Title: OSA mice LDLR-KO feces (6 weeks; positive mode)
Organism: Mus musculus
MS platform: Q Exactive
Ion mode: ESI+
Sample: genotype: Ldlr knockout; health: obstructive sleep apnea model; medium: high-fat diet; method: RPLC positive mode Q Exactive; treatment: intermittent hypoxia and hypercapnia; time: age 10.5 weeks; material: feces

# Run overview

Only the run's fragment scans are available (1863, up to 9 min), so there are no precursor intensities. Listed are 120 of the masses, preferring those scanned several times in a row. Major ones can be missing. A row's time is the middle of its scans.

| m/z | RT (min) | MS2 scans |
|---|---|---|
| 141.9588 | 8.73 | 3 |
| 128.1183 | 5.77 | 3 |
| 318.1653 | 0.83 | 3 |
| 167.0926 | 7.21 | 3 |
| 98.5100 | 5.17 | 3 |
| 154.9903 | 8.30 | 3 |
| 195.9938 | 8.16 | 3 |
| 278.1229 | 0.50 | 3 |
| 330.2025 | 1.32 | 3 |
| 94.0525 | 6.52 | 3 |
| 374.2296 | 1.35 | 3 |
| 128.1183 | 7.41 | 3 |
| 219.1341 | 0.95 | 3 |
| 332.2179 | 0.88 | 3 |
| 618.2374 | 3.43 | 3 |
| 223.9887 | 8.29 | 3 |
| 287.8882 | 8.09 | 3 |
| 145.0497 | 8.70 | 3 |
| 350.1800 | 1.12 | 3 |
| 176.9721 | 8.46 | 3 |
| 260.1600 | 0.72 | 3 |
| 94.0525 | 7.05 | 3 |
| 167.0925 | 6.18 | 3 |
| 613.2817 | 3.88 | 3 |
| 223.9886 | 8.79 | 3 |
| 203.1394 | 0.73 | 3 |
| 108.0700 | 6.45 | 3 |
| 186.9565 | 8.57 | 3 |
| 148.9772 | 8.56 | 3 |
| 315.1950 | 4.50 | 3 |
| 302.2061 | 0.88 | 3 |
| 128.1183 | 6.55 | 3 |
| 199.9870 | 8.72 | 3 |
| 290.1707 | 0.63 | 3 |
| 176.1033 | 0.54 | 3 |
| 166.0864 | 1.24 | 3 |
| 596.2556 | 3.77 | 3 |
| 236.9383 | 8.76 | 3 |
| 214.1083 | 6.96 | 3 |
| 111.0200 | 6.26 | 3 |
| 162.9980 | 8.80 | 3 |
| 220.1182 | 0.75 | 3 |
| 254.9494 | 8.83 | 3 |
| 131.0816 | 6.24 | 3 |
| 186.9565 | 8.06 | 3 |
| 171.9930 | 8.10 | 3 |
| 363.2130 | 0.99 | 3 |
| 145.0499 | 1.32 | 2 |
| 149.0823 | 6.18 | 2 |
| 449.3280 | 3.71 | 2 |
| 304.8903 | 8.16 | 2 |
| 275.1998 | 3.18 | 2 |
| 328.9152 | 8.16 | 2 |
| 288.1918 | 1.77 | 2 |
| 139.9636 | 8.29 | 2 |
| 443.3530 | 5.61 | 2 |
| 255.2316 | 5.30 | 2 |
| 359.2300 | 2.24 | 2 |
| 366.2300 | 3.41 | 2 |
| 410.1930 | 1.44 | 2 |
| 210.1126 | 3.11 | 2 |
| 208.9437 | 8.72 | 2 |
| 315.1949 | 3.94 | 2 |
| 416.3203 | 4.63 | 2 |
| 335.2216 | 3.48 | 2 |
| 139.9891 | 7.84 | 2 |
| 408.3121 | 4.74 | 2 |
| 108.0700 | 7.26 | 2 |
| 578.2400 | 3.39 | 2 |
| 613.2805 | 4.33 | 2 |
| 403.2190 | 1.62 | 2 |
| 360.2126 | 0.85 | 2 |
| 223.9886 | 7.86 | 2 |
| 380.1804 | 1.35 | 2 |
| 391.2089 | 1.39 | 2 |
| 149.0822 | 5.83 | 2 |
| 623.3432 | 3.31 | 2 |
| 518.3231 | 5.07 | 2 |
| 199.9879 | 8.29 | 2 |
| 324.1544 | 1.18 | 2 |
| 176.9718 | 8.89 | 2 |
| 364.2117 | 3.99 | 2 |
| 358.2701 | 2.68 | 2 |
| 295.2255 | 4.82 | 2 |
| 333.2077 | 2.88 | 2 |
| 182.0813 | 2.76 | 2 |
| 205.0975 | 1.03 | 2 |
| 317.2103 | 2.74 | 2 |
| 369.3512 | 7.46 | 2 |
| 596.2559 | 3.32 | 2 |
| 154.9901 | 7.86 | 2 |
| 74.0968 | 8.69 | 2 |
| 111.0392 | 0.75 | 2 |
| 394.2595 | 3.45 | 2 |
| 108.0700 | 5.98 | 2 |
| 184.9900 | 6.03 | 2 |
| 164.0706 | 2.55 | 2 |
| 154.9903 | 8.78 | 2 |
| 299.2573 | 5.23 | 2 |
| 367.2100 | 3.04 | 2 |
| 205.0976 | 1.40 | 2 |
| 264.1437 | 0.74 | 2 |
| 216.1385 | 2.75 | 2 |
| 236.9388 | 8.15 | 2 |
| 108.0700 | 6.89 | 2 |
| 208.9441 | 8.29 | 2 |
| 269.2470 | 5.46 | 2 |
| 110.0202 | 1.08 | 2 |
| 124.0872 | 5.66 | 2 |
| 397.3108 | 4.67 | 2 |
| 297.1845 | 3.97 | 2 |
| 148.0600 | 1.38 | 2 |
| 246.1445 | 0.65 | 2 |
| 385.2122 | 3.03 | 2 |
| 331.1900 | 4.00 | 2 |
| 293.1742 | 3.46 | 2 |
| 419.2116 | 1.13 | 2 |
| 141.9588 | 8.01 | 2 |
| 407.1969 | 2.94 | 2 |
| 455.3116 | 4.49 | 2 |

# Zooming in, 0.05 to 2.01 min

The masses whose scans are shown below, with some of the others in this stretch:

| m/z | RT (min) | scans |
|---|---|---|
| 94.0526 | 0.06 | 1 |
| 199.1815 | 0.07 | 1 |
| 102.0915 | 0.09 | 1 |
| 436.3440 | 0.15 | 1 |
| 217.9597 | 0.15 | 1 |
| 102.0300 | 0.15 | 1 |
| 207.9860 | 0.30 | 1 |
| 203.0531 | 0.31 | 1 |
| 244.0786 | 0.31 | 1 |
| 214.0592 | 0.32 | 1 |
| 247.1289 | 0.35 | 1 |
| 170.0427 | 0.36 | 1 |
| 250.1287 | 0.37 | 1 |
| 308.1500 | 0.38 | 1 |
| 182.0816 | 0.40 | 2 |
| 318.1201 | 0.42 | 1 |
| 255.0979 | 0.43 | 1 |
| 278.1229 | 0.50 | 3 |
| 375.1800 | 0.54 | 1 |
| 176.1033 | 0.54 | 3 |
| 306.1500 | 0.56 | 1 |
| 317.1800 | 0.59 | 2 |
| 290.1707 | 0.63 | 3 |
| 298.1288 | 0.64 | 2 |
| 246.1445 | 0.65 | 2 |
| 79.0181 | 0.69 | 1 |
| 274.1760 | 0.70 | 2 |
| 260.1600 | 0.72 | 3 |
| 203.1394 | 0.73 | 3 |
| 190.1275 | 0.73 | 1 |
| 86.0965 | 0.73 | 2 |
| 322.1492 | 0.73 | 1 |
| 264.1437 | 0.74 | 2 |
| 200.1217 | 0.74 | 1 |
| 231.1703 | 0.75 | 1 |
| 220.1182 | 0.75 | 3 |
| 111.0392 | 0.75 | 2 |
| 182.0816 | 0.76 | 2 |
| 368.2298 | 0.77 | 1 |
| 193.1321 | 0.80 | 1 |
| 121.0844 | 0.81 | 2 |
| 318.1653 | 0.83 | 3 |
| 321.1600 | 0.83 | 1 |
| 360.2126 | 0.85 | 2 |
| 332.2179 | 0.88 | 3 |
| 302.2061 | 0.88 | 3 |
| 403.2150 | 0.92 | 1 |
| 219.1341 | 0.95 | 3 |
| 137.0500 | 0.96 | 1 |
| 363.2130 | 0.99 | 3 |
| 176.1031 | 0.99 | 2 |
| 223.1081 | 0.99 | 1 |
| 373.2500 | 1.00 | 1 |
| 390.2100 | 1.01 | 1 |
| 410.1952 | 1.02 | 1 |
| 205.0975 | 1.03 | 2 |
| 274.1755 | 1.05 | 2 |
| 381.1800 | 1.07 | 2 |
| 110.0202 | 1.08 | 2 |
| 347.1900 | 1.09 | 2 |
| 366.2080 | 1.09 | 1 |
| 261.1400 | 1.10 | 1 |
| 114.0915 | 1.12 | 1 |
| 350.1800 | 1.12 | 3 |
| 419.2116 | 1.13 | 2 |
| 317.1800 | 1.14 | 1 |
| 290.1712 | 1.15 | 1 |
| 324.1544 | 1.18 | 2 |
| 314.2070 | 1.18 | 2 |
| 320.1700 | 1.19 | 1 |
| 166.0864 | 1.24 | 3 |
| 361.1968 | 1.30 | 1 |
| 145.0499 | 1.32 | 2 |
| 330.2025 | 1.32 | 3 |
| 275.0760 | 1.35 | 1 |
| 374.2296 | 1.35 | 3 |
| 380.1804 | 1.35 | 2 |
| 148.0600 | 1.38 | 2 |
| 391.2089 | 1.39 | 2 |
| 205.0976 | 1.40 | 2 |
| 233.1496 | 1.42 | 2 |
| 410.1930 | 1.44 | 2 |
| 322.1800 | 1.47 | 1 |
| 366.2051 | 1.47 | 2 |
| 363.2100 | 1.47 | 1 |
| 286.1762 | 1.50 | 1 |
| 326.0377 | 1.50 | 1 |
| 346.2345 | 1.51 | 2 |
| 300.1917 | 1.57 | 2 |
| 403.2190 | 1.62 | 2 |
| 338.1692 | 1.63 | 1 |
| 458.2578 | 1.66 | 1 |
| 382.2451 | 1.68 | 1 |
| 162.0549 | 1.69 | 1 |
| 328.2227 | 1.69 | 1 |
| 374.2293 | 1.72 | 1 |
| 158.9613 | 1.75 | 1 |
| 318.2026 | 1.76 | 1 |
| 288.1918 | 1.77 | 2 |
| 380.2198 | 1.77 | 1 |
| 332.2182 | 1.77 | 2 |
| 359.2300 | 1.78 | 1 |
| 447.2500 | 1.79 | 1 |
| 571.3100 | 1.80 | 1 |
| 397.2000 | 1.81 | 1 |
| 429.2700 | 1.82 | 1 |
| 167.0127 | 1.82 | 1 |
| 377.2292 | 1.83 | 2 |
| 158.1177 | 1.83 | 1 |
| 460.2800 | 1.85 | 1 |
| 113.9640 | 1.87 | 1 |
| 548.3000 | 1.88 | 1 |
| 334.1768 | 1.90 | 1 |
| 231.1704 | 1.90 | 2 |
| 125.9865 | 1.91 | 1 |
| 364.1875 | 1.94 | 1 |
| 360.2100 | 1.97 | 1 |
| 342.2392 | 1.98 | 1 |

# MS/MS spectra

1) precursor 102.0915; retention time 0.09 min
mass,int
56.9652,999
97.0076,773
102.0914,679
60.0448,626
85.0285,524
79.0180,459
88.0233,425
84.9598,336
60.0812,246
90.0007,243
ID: The ion is C5H12NO+.

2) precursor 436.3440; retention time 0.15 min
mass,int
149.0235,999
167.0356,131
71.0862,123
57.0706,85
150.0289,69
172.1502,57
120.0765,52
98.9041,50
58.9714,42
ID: Likely formula C26H42O4 ([M+NH4]+, ion C26H46NO4+). Class: Benzene and substituted derivatives.
Structure candidates for C26H42O4 [M+NH4]+, most likely first: Dinonyl phthalate, CCCCCCCCCOC(=O)c1ccccc1C(=O)OCCCCCCCCC, p=0.11 | Octyl decyl phthalate, CCCCCCCCCCOC(=O)c1ccccc1C(=O)OCCCCCCCC, p=0.05 | 1-O-heptyl 2-O-undecyl benzene-1,2-dicarboxylate, CCCCCCCCCCCOC(=O)c1ccccc1C(=O)OCCCCCCC, p=0.04 | bis(2-ethylheptyl) benzene-1,2-dicarboxylate, CCCCCC(CC)COC(=O)c1ccccc1C(=O)OCC(CC)CCCCC, p=0.03 | not listed, p=0.77
Peak assignments: 149.0235 C8H5O3+ | 71.0862 C5H11+ | 57.0706 C4H9+

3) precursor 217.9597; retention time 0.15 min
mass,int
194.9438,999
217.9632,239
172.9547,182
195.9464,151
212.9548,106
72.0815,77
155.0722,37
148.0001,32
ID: Likely inorganic or metal-containing ion.

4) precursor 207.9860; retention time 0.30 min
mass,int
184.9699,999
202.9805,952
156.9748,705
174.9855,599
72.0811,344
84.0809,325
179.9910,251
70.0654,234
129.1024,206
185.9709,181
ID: Likely inorganic or metal-containing ion.

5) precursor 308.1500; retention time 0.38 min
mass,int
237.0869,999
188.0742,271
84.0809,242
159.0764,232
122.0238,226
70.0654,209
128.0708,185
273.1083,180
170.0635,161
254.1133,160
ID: By mass alone: 159.0764 C6H11N2O3+, 84.0809 C5H10N+, 70.0654 C4H8N+. No formula scored well. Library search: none.

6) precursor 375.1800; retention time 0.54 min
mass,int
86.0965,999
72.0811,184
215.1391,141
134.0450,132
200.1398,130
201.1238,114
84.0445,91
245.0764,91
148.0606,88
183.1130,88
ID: By mass alone: 86.0965 C5H12N+, 84.0445 C4H6NO+, 72.0811 C4H10N+. No formula scored well. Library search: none.

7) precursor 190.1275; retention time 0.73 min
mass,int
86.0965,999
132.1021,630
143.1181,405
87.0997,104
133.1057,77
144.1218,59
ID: Likely formula C8H16N2O3 ([M+H]+, ion C8H17N2O3+). Class: Carboxylic acids and derivatives. What was isolated is the M+1 isotope of that ion.

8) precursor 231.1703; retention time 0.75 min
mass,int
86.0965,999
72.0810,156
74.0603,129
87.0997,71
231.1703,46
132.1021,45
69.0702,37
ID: [M+H]+ of C11H22N2O3; a weak lead is H-Ile-Val-OH, CCC(C)C(N)C(=O)NC(C(=O)O)C(C)C or something close to it. Class: Carboxylic acids and derivatives.
Peak assignments: 231.1703 C11H23N2O3+ precursor | 132.1021 C6H14NO2+ (loss of C5H9NO) | 86.0965 C5H12N+ (loss of C6H11NO3) | 74.0603 C3H8NO+ (loss of C8H15NO2) | 72.0810 C4H10N+ (loss of C7H13NO3)

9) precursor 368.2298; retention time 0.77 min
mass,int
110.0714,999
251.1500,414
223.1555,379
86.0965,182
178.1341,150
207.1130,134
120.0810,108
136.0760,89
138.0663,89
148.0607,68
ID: [M+H]+ of C17H29N5O4; a weak lead is CC(C)CC(N)C(=O)NC(Cc1cnc[nH]1)C(=O)NC(C(=O)O)C(C)C or something close to it.
Peak assignments: 251.1500 C12H19N4O2+ (loss of C5H11NO2) | 223.1555 C11H19N4O+ (loss of C6H11NO3) | 207.1130 C11H15N2O2+ (loss of C6H15N3O2) | 178.1341 C10H16N3+ (loss of C7H14N2O4) | 148.0607 C5H10NO4+ | 138.0663 C6H8N3O+ | 136.0760 C8H10NO+ | 120.0810 C8H10N+ | 110.0714 C5H8N3+ | 86.0965 C5H12N+

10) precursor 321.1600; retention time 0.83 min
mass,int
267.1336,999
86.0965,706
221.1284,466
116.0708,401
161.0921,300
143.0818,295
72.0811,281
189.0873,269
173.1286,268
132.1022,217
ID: By mass alone: 161.0921 C6H13N2O3+, 116.0708 C5H10NO2+, 86.0965 C5H12N+, 72.0811 C4H10N+. No formula scored well. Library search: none.

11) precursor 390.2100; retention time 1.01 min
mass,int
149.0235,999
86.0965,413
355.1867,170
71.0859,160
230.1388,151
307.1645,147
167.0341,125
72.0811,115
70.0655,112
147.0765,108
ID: By mass alone: 86.0965 C5H12N+, 72.0811 C4H10N+, 71.0859 C5H11+, 70.0655 C4H8N+. No formula scored well. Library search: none.

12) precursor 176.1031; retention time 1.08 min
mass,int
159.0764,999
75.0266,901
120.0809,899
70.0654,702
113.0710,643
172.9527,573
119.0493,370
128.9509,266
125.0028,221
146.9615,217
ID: [M+H]+ of C6H13N3O3; best candidate, uncertain: Citrulline, NC(=O)NCCCC(N)C(=O)O. Much of the strong signal is not assigned to this ion.

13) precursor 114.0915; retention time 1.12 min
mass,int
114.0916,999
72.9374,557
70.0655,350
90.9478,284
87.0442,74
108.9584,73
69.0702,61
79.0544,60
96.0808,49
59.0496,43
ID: The ion is C6H12NO+.

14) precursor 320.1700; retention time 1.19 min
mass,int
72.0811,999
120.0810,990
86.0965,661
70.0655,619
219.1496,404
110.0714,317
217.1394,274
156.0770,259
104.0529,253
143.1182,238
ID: By mass alone: 120.0810 C8H10N+, 86.0965 C5H12N+, 72.0811 C4H10N+, 70.0655 C4H8N+. No formula scored well. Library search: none.

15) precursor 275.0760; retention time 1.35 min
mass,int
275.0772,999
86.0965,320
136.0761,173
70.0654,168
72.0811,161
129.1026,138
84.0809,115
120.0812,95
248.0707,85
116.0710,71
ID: By mass alone: 136.0761 C8H10NO+, 120.0812 C8H10N+, 116.0710 C5H10NO2+, 84.0809 C5H10N+, 72.0811 C4H10N+, 70.0654 C4H8N+. No formula scored well. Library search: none.

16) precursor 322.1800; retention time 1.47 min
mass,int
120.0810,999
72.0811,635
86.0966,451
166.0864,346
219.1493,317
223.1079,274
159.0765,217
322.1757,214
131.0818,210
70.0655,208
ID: By mass alone: 159.0765 C6H11N2O3+, 120.0810 C8H10N+, 86.0966 C5H12N+, 72.0811 C4H10N+, 70.0655 C4H8N+. Ranked ion formulas (unconfirmed): C21H24NO2+, score 0.41. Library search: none.

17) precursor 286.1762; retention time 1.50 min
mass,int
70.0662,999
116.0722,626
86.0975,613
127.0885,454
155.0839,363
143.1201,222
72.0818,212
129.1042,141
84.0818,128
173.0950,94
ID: Likely formula C13H23N3O4 ([M+H]+, ion C13H24N3O4+). Class: Carboxylic acids and derivatives. A better scan would help confirm this.
Structure candidates for C13H23N3O4 [M+H]+, most likely first: Gly-Ile-Pro, CCC(C)C(NC(=O)CN)C(=O)N1CCCC1C(=O)O, p=0.41 | Gly-Leu-Pro, CC(C)CC(NC(=O)CN)C(=O)N1CCCC1C(=O)O, p=0.03 | not listed, p=0.56
Peak assignments: 86.0975 C5H12N+ | 84.0818 C5H10N+ | 72.0818 C4H10N+ | 70.0662 C4H8N+

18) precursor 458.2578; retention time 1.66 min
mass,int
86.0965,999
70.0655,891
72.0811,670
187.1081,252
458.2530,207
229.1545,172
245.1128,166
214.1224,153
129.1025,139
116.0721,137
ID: Ion formula probably C20H36N5O7+. A better scan would help confirm this.
Peak assignments: 245.1128 C10H17N2O5+ | 229.1545 C11H21N2O3+ | 214.1224 C14H16NO+ | 187.1081 C8H15N2O3+ | 129.1025 C6H13N2O+ | 86.0965 C5H12N+ | 72.0811 C4H10N+ | 70.0655 C4H8N+

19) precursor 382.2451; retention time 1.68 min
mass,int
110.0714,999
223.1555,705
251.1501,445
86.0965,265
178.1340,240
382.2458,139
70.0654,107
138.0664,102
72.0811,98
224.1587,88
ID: [M+H]+ of C18H31N5O4; a weak lead is CCC(C)C(NC(=O)C(Cc1cnc[nH]1)NC(=O)C(N)CC(C)C)C(=O)O or something close to it. Class: Polypeptides.
Peak assignments: 382.2458 C18H32N5O4+ precursor | 251.1501 C12H19N4O2+ (loss of C6H13NO2) | 223.1555 C11H19N4O+ (loss of C7H13NO3) | 178.1340 C10H16N3+ | 138.0664 C6H8N3O+ | 110.0714 C5H8N3+ | 86.0965 C5H12N+ | 72.0811 C4H10N+ | 70.0654 C4H8N+

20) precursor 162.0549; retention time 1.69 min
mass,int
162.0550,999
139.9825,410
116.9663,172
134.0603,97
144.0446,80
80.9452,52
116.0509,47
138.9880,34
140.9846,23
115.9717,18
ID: Likely formula C9H7NO2 ([M+H]+, ion C9H8NO2+).

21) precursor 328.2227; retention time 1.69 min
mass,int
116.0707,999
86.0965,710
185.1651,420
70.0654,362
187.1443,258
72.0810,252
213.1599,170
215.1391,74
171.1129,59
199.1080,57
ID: Likely formula C16H29N3O4 ([M+H]+, ion C16H30N3O4+). Class: Carboxylic acids and derivatives.
Structure candidates for C16H29N3O4 [M+H]+, most likely first: Ile-Val-Pro, CCC(C)C(N)C(=O)NC(C(=O)N1CCCC1C(=O)O)C(C)C, p=0.10 | Val-Ile-Pro, CCC(C)C(NC(=O)C(N)C(C)C)C(=O)N1CCCC1C(=O)O, p=0.08 | Leu-Val-Pro, CC(C)CC(N)C(=O)NC(C(=O)N1CCCC1C(=O)O)C(C)C, p=0.06 | Val-Leu-Pro, CC(C)CC(NC(=O)C(N)C(C)C)C(=O)N1CCCC1C(=O)O, p=0.04 | not listed, p=0.72
Peak assignments: 215.1391 C10H19N2O3+ (loss of C6H11NO) | 213.1599 C11H21N2O2+ (loss of C5H9NO2) | 199.1080 C9H15N2O3+ (loss of C7H15NO) | 187.1443 C9H19N2O2+ (loss of C7H11NO2) | 185.1651 C10H21N2O+ (loss of C6H9NO3) | 171.1129 C8H15N2O2+ (loss of C8H15NO2) | 116.0707 C5H10NO2+ | 86.0965 C5H12N+ | 72.0810 C4H10N+ | 70.0654 C4H8N+

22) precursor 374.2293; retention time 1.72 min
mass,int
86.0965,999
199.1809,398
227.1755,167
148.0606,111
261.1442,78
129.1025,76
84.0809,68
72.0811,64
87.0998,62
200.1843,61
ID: [M+H]+ of C17H31N3O6; a weak lead is Ile-Ile-Glu, CCC(C)C(N)C(=O)NC(C(=O)NC(CCC(=O)O)C(=O)O)C(C)CC or something close to it.
Structure candidates for C17H31N3O6 [M+H]+, most likely first: Ile-Ile-Glu, CCC(C)C(N)C(=O)NC(C(=O)NC(CCC(=O)O)C(=O)O)C(C)CC, p=0.16 | Leu-Leu-Glu, CC(C)CC(N)C(=O)NC(CC(C)C)C(=O)NC(CCC(=O)O)C(=O)O, p=0.10 | Ile-Leu-Glu, CCC(C)C(N)C(=O)NC(CC(C)C)C(=O)NC(CCC(=O)O)C(=O)O, p=0.07 | Leu-Ile-Glu, CCC(C)C(NC(=O)C(N)CC(C)C)C(=O)NC(CCC(=O)O)C(=O)O, p=0.05 | not listed, p=0.62
Peak assignments: 261.1442 C11H21N2O5+ (loss of C6H11NO) | 227.1755 C12H23N2O2+ (loss of C5H9NO4) | 199.1809 C11H23N2O+ (loss of C6H9NO5) | 148.0606 C5H10NO4+ | 129.1025 C6H13N2O+ | 86.0965 C5H12N+ | 84.0809 C5H10N+ | 72.0811 C4H10N+

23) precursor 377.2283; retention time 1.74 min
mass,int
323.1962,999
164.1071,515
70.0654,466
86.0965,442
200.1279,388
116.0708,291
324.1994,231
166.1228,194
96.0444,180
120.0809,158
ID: Likely formula C17H32N2O7 ([M+H]+, ion C17H33N2O7+).
Peak assignments: 323.1962 C17H27N2O4+ (loss of 3 H2O) | 200.1279 C10H18NO3+ (loss of C7H15NO4) | 166.1228 C10H16NO+ | 164.1071 C10H14NO+ | 120.0809 C8H10N+ | 116.0708 C5H10NO2+ | 96.0444 C5H6NO+ | 86.0965 C5H12N+ | 70.0654 C4H8N+

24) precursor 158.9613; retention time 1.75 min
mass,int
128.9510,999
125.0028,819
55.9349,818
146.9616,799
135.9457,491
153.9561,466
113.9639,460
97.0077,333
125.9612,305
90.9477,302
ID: Likely salt cluster ion.

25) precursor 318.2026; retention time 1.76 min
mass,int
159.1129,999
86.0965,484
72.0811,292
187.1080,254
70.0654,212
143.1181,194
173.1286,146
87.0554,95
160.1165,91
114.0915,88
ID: Likely formula C14H27N3O5 ([M+H]+, ion C14H28N3O5+). Class: Carboxylic acids and derivatives.
Structure candidates for C14H27N3O5 [M+H]+, most likely first: Ser-Val-Ile, CCC(C)C(NC(=O)C(NC(=O)C(N)CO)C(C)C)C(=O)O, p=0.20 | Ser-Val-Leu, CC(C)CC(NC(=O)C(NC(=O)C(N)CO)C(C)C)C(=O)O, p=0.15 | Ser-Leu-Val, CC(C)CC(NC(=O)C(N)CO)C(=O)NC(C(=O)O)C(C)C, p=0.07 | not listed, p=0.58
Peak assignments: 187.1080 C8H15N2O3+ (loss of C6H13NO2) | 173.1286 C8H17N2O2+ (loss of C6H11NO3) | 159.1129 C7H15N2O2+ (loss of C7H13NO3) | 143.1181 C7H15N2O+ (loss of C7H13NO4) | 114.0915 C6H12NO+ | 87.0554 C3H7N2O+ | 86.0965 C5H12N+ | 72.0811 C4H10N+ | 70.0654 C4H8N+

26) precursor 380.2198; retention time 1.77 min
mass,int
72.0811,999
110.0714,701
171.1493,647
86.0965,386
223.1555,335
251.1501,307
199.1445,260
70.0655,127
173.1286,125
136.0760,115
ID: [M+H]+ of C19H29N3O5; a weak lead is Val-Val-Tyr, CC(C)C(N)C(=O)NC(C(=O)NC(Cc1ccc(O)cc1)C(=O)O)C(C)C or something close to it. Class: Polypeptides.
Peak assignments: 251.1501 C14H21NO3+• | 223.1555 C10H23O5+ (loss of C9H7N3) | 199.1445 C10H19N2O2+ (loss of C9H11NO3) | 173.1286 C8H17N2O2+ | 171.1493 C9H19N2O+ | 136.0760 C8H10NO+ | 110.0714 C5H8N3+ | 86.0965 C5H12N+ | 72.0811 C4H10N+ | 70.0655 C4H8N+

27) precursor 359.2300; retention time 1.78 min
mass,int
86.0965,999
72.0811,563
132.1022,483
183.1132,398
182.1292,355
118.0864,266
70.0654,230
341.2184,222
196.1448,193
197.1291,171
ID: [M+H]+ of C16H30N4O5; a weak lead is Gln-Val-Leu, CC(C)CC(NC(=O)C(NC(=O)C(N)CCC(N)=O)C(C)C)C(=O)O or something close to it.
Structure candidates for C16H30N4O5 [M+H]+, most likely first: Gln-Val-Leu, CC(C)CC(NC(=O)C(NC(=O)C(N)CCC(N)=O)C(C)C)C(=O)O, p=0.33 | Gln-Val-Ile, CCC(C)C(NC(=O)C(NC(=O)C(N)CCC(N)=O)C(C)C)C(=O)O, p=0.12 | not listed, p=0.55
Peak assignments: 341.2184 C16H29N4O4+ (loss of H2O) | 197.1291 C10H17N2O2+ (loss of C6H14N2O3) | 196.1448 C10H18N3O+ (loss of C6H13NO4) | 183.1132 C9H15N2O2+ (loss of C7H16N2O3) | 182.1292 C9H16N3O+ (loss of C7H15NO4) | 132.1022 C6H14NO2+ | 118.0864 C5H12NO2+ | 86.0965 C5H12N+ | 72.0811 C4H10N+ | 70.0654 C4H8N+

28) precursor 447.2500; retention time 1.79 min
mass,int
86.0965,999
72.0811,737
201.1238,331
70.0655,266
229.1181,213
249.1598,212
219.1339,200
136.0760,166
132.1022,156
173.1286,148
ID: By mass alone: 86.0965 C5H12N+, 72.0811 C4H10N+, 70.0655 C4H8N+. Ranked ion formulas (unconfirmed): C24H35N2O6+, score 0.15. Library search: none.

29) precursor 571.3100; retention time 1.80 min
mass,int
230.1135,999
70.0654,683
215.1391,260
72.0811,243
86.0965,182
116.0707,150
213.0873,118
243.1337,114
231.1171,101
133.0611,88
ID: By mass alone: 116.0707 C5H10NO2+, 86.0965 C5H12N+, 72.0811 C4H10N+, 70.0654 C4H8N+. No formula scored well. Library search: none.

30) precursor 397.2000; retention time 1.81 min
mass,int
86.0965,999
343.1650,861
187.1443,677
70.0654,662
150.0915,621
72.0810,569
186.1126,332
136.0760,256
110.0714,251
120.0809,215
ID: By mass alone: 120.0809 C8H10N+, 86.0965 C5H12N+, 72.0810 C4H10N+, 70.0654 C4H8N+. No formula scored well. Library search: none.

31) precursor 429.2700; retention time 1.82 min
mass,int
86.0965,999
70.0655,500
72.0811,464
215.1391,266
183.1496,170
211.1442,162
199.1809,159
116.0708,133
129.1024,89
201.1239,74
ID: Likely formula C20H36N4O6 ([M+H]+, ion C20H37N4O6+).
Peak assignments: 215.1391 C10H19N2O3+ | 211.1442 C11H19N2O2+ | 201.1239 C9H17N2O3+ | 199.1809 C11H23N2O+ | 183.1496 C10H19N2O+ | 129.1024 C6H13N2O+ | 116.0708 C5H10NO2+ | 86.0965 C5H12N+ | 72.0811 C4H10N+ | 70.0655 C4H8N+

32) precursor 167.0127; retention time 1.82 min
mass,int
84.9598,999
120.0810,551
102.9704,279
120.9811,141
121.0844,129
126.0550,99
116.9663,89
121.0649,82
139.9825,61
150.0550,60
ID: Likely calcium adduct ion: CaC5H7N2O2+. A better scan would help confirm this.

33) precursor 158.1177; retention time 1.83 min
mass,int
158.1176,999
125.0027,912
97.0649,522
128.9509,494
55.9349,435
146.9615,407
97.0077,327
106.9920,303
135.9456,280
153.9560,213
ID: Ion formula probably C8H16NO2+. A better scan would help confirm this. Much of the strong signal is not assigned to this ion.

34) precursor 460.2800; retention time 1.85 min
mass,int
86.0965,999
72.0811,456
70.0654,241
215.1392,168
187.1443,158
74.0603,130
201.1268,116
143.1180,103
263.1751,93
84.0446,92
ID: Likely formula C20H37N5O7 ([M+H]+, ion C20H38N5O7+). A better scan would help confirm this.
Peak assignments: 263.1751 C15H23N2O2+ (loss of C5H15N3O5) | 215.1392 C10H19N2O3+ | 201.1268 C14H17O+ | 187.1443 C9H19N2O2+ | 143.1180 C7H15N2O+ | 86.0965 C5H12N+ | 84.0446 C4H6NO+ | 74.0603 C3H8NO+ | 72.0811 C4H10N+ | 70.0654 C4H8N+

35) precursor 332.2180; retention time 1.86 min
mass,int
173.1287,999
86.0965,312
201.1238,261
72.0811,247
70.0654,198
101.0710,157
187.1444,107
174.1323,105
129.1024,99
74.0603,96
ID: Likely formula C15H29N3O5 ([M+H]+, ion C15H30N3O5+).
Structure candidates for C15H29N3O5 [M+H]+, most likely first: Thr-Val-Leu, CC(C)CC(NC(=O)C(NC(=O)C(N)C(C)O)C(C)C)C(=O)O, p=0.20 | Thr-Val-Ile, CCC(C)C(NC(=O)C(NC(=O)C(N)C(C)O)C(C)C)C(=O)O, p=0.14 | not listed, p=0.66
Peak assignments: 201.1238 C9H17N2O3+ (loss of C6H13NO2) | 187.1444 C9H19N2O2+ (loss of C6H11NO3) | 173.1287 C8H17N2O2+ (loss of C7H13NO3) | 129.1024 C6H13N2O+ | 101.0710 C4H9N2O+ | 86.0965 C5H12N+ | 74.0603 C3H8NO+ | 72.0811 C4H10N+ | 70.0654 C4H8N+

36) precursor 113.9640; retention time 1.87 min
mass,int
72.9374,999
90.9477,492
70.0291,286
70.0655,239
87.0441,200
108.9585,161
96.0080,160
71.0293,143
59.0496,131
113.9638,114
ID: Likely iron adduct ion: FeC2H4NO+.

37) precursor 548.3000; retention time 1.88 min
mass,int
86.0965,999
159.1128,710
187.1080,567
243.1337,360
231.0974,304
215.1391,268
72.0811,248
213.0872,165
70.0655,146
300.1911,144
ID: By mass alone: 86.0965 C5H12N+, 72.0811 C4H10N+, 70.0655 C4H8N+. No formula scored well. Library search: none.

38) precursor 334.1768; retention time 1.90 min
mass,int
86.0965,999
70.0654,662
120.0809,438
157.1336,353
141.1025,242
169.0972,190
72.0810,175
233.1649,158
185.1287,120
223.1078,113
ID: Ion formula probably C17H24N3O4+.
Peak assignments: 233.1649 C14H21N2O+ (loss of C3H3NO3) | 223.1078 C11H15N2O3+ (loss of C6H9NO) | 185.1287 C9H17N2O2+ (loss of C8H7NO2) | 169.0972 C8H13N2O2+ (loss of C9H11NO2) | 157.1336 C8H17N2O+ (loss of C9H7NO3) | 141.1025 C7H13N2O+ (loss of C10H11NO3) | 120.0809 C8H10N+ | 86.0965 C5H12N+ | 72.0810 C4H10N+ | 70.0654 C4H8N+

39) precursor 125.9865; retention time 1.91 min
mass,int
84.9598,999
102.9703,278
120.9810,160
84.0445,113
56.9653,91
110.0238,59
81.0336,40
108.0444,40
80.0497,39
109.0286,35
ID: Likely calcium adduct ion: CaC3H4NO2+.

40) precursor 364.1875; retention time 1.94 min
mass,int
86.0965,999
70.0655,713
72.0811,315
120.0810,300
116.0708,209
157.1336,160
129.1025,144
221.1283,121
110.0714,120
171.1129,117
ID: [M+H]+ of C18H25N3O5; a weak lead is Thr-Pro-Phe, CC(O)C(N)C(=O)N1CCCC1C(=O)NC(Cc1ccccc1)C(=O)O or something close to it. A better scan would help confirm this.
Peak assignments: 221.1283 C12H17N2O2+ (loss of C6H9NO3) | 171.1129 C8H15N2O2+ (loss of C10H11NO3) | 157.1336 C8H17N2O+ | 129.1025 C6H13N2O+ | 120.0810 C8H10N+ | 116.0708 C5H10NO2+ | 110.0714 C5H8N3+ | 86.0965 C5H12N+ | 72.0811 C4H10N+ | 70.0655 C4H8N+

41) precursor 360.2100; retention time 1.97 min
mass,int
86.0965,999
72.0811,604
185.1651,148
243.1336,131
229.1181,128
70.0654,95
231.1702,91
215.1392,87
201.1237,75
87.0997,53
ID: Likely formula C16H29N3O6 ([M+H]+, ion C16H30N3O6+).
Structure candidates for C16H29N3O6 [M+H]+, most likely first: Val-Glu-Ile, CCC(C)C(NC(=O)C(CCC(=O)O)NC(=O)C(N)C(C)C)C(=O)O, p=0.07 | Glu-Val-Ile, CCC(C)C(NC(=O)C(NC(=O)C(N)CCC(=O)O)C(C)C)C(=O)O, p=0.03 | not listed, p=0.90
Peak assignments: 243.1336 C11H19N2O4+ (loss of C5H11NO2) | 231.1702 C11H23N2O3+ (loss of C5H7NO3) | 229.1181 C10H17N2O4+ (loss of C6H13NO2) | 215.1392 C10H19N2O3+ (loss of C6H11NO3) | 201.1237 C9H17N2O3+ (loss of C7H13NO3) | 185.1651 C10H21N2O+ (loss of C6H9NO5) | 86.0965 C5H12N+ | 72.0811 C4H10N+ | 70.0654 C4H8N+

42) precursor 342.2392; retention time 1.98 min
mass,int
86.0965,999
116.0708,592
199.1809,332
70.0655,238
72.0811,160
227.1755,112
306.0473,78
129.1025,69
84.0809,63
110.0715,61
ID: [M+H]+ of C17H31N3O4; a weak lead is Ile-Ile-Pro, CCC(C)C(N)C(=O)NC(C(=O)N1CCCC1C(=O)O)C(C)CC or something close to it. Class: Carboxylic acids and derivatives.
Structure candidates for C17H31N3O4 [M+H]+, most likely first: Ile-Ile-Pro, CCC(C)C(N)C(=O)NC(C(=O)N1CCCC1C(=O)O)C(C)CC, p=0.25 | Ile-Leu-Pro, CCC(C)C(N)C(=O)NC(CC(C)C)C(=O)N1CCCC1C(=O)O, p=0.08 | Leu-Ile-Pro, CCC(C)C(NC(=O)C(N)CC(C)C)C(=O)N1CCCC1C(=O)O, p=0.05 | Leu-Leu-Pro, CC(C)CC(N)C(=O)NC(CC(C)C)C(=O)N1CCCC1C(=O)O, p=0.05 | not listed, p=0.57
Peak assignments: 227.1755 C12H23N2O2+ (loss of C5H9NO2) | 199.1809 C11H23N2O+ (loss of C6H9NO3) | 129.1025 C6H13N2O+ | 116.0708 C5H10NO2+ | 110.0715 C5H8N3+ | 86.0965 C5H12N+ | 84.0809 C5H10N+ | 72.0811 C4H10N+ | 70.0655 C4H8N+

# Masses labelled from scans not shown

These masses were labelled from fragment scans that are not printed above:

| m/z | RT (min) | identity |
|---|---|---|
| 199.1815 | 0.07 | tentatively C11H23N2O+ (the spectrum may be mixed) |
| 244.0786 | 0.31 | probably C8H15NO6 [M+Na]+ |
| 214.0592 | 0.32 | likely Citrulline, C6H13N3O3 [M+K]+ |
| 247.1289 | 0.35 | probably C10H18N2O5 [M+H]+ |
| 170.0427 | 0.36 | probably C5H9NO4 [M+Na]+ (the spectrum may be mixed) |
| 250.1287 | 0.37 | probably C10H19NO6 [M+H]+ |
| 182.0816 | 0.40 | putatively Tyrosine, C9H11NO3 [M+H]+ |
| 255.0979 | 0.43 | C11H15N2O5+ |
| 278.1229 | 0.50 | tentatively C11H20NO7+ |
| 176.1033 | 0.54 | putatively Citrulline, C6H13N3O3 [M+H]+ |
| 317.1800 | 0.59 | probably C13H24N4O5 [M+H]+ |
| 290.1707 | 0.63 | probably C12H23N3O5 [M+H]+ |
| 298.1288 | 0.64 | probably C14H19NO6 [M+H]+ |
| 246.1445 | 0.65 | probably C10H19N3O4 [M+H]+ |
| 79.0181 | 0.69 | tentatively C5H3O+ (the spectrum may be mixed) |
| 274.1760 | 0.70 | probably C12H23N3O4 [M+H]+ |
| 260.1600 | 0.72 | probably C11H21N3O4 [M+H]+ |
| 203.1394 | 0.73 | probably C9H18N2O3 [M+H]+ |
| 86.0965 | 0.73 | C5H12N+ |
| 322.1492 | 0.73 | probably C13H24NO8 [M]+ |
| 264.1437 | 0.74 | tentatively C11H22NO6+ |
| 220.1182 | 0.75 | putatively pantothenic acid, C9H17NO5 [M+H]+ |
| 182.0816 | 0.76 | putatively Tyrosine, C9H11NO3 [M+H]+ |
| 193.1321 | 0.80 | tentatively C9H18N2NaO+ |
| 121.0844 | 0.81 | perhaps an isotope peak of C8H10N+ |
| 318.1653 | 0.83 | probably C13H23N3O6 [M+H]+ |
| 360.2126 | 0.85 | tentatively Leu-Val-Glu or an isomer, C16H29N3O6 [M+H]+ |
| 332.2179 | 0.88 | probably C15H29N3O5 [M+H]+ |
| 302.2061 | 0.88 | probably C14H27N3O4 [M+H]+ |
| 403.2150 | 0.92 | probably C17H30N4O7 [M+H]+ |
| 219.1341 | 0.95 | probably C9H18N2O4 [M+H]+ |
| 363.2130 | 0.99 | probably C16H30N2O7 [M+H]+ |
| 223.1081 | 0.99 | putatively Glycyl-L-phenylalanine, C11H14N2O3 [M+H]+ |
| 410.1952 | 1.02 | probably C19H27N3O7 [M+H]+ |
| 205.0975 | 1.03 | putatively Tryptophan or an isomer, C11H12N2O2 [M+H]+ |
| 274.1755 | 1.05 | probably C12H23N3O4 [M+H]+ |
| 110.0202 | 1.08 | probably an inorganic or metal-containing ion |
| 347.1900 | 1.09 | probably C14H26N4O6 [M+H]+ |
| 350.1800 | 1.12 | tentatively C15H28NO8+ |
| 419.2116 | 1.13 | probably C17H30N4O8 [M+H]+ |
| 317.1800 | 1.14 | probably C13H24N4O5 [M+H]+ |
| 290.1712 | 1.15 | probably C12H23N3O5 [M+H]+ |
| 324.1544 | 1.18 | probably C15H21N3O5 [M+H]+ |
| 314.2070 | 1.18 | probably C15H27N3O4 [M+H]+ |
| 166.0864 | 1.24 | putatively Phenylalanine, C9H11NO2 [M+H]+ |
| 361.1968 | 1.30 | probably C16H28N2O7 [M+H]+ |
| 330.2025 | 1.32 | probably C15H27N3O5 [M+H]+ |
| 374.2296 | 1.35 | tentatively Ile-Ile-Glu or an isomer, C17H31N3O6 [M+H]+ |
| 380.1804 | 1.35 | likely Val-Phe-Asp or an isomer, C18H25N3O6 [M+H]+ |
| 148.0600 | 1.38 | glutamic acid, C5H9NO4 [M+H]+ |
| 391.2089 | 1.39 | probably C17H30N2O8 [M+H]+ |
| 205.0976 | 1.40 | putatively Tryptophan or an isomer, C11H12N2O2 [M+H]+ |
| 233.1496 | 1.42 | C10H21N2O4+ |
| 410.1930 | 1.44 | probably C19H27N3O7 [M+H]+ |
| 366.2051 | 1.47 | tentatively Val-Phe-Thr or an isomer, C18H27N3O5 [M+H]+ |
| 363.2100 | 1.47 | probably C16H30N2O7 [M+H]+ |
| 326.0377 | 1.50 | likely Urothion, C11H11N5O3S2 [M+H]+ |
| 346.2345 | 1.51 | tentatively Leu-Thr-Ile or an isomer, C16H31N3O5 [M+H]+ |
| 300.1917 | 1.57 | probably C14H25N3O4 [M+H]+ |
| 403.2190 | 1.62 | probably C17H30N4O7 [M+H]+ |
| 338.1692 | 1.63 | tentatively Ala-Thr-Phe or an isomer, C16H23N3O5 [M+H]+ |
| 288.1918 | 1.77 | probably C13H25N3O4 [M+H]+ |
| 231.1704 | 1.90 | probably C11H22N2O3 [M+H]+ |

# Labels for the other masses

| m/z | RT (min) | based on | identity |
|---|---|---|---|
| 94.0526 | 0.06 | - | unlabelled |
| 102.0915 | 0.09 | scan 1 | probably C5H12NO+ |
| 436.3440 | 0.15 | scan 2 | probably C26H42O4 [M+NH4]+ |
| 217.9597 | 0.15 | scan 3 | probably an inorganic or metal-containing ion |
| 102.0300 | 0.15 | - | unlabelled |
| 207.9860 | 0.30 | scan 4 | probably an inorganic or metal-containing ion |
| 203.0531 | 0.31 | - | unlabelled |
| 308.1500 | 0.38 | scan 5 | unlabelled |
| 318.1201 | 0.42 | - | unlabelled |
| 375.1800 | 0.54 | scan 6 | unlabelled |
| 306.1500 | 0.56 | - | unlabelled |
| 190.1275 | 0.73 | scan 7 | perhaps an isotope peak of C8H17N2O3+ |
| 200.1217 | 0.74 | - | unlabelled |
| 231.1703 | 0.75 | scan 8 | tentatively H-Ile-Val-OH or an isomer, C11H22N2O3 [M+H]+ |
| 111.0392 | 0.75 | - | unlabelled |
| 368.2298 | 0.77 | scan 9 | tentatively CC(C)CC(N)C(=O)NC(Cc1cnc[nH]1)C(=O)NC(C(=O)O)C(C)C or an isomer, C17H29N5O4 [M+H]+ |
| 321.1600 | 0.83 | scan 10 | unlabelled |
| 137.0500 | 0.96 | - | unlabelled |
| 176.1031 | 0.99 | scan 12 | tentatively Citrulline, C6H13N3O3 [M+H]+ (the spectrum may be mixed) |
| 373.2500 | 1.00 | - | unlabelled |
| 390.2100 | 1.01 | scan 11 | unlabelled |
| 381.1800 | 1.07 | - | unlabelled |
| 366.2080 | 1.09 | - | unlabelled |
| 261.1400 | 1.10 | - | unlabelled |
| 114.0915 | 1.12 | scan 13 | probably C6H12NO+ |
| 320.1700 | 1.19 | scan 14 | unlabelled |
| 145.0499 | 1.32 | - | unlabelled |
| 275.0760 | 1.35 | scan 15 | unlabelled |
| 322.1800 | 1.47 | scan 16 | unlabelled |
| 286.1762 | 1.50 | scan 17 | probably C13H23N3O4 [M+H]+ |
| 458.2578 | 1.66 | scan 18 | tentatively C20H36N5O7+ |
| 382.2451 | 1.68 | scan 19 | tentatively CCC(C)C(NC(=O)C(Cc1cnc[nH]1)NC(=O)C(N)CC(C)C)C(=O)O or an isomer, C18H31N5O4 [M+H]+ |
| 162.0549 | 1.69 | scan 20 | probably C9H7NO2 [M+H]+ |
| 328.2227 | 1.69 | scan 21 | probably C16H29N3O4 [M+H]+ |
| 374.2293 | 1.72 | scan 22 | tentatively Ile-Ile-Glu or an isomer, C17H31N3O6 [M+H]+ |
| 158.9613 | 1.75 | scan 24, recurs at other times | probably a salt cluster ion (perhaps background, or a peak's tail) |
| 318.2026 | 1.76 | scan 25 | probably C14H27N3O5 [M+H]+ |
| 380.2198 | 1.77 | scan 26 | tentatively Val-Val-Tyr or an isomer, C19H29N3O5 [M+H]+ |
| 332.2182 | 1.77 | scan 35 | probably C15H29N3O5 [M+H]+ |
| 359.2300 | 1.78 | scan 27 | tentatively Gln-Val-Leu or an isomer, C16H30N4O5 [M+H]+ |
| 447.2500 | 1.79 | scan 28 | unlabelled |
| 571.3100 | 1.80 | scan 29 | unlabelled |
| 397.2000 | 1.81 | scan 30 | unlabelled |
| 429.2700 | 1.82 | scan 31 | probably C20H36N4O6 [M+H]+ |
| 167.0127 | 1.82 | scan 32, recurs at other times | probably a calcium adduct ion (perhaps background, or a peak's tail) |
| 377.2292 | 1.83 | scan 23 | probably C17H32N2O7 [M+H]+ |
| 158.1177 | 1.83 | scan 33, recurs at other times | tentatively C8H16NO2+ (the spectrum may be mixed) (perhaps background, or a peak's tail) |
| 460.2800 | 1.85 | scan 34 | probably C20H37N5O7 [M+H]+ |
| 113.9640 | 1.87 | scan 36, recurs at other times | probably an iron adduct ion (perhaps background, or a peak's tail) |
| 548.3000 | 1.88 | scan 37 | unlabelled |
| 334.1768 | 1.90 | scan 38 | tentatively C17H24N3O4+ |
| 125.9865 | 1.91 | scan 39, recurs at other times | probably a calcium adduct ion (perhaps background, or a peak's tail) |
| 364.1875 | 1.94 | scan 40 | tentatively Thr-Pro-Phe or an isomer, C18H25N3O5 [M+H]+ |
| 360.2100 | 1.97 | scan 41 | probably C16H29N3O6 [M+H]+ |
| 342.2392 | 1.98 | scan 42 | tentatively Ile-Ile-Pro or an isomer, C17H31N3O4 [M+H]+ |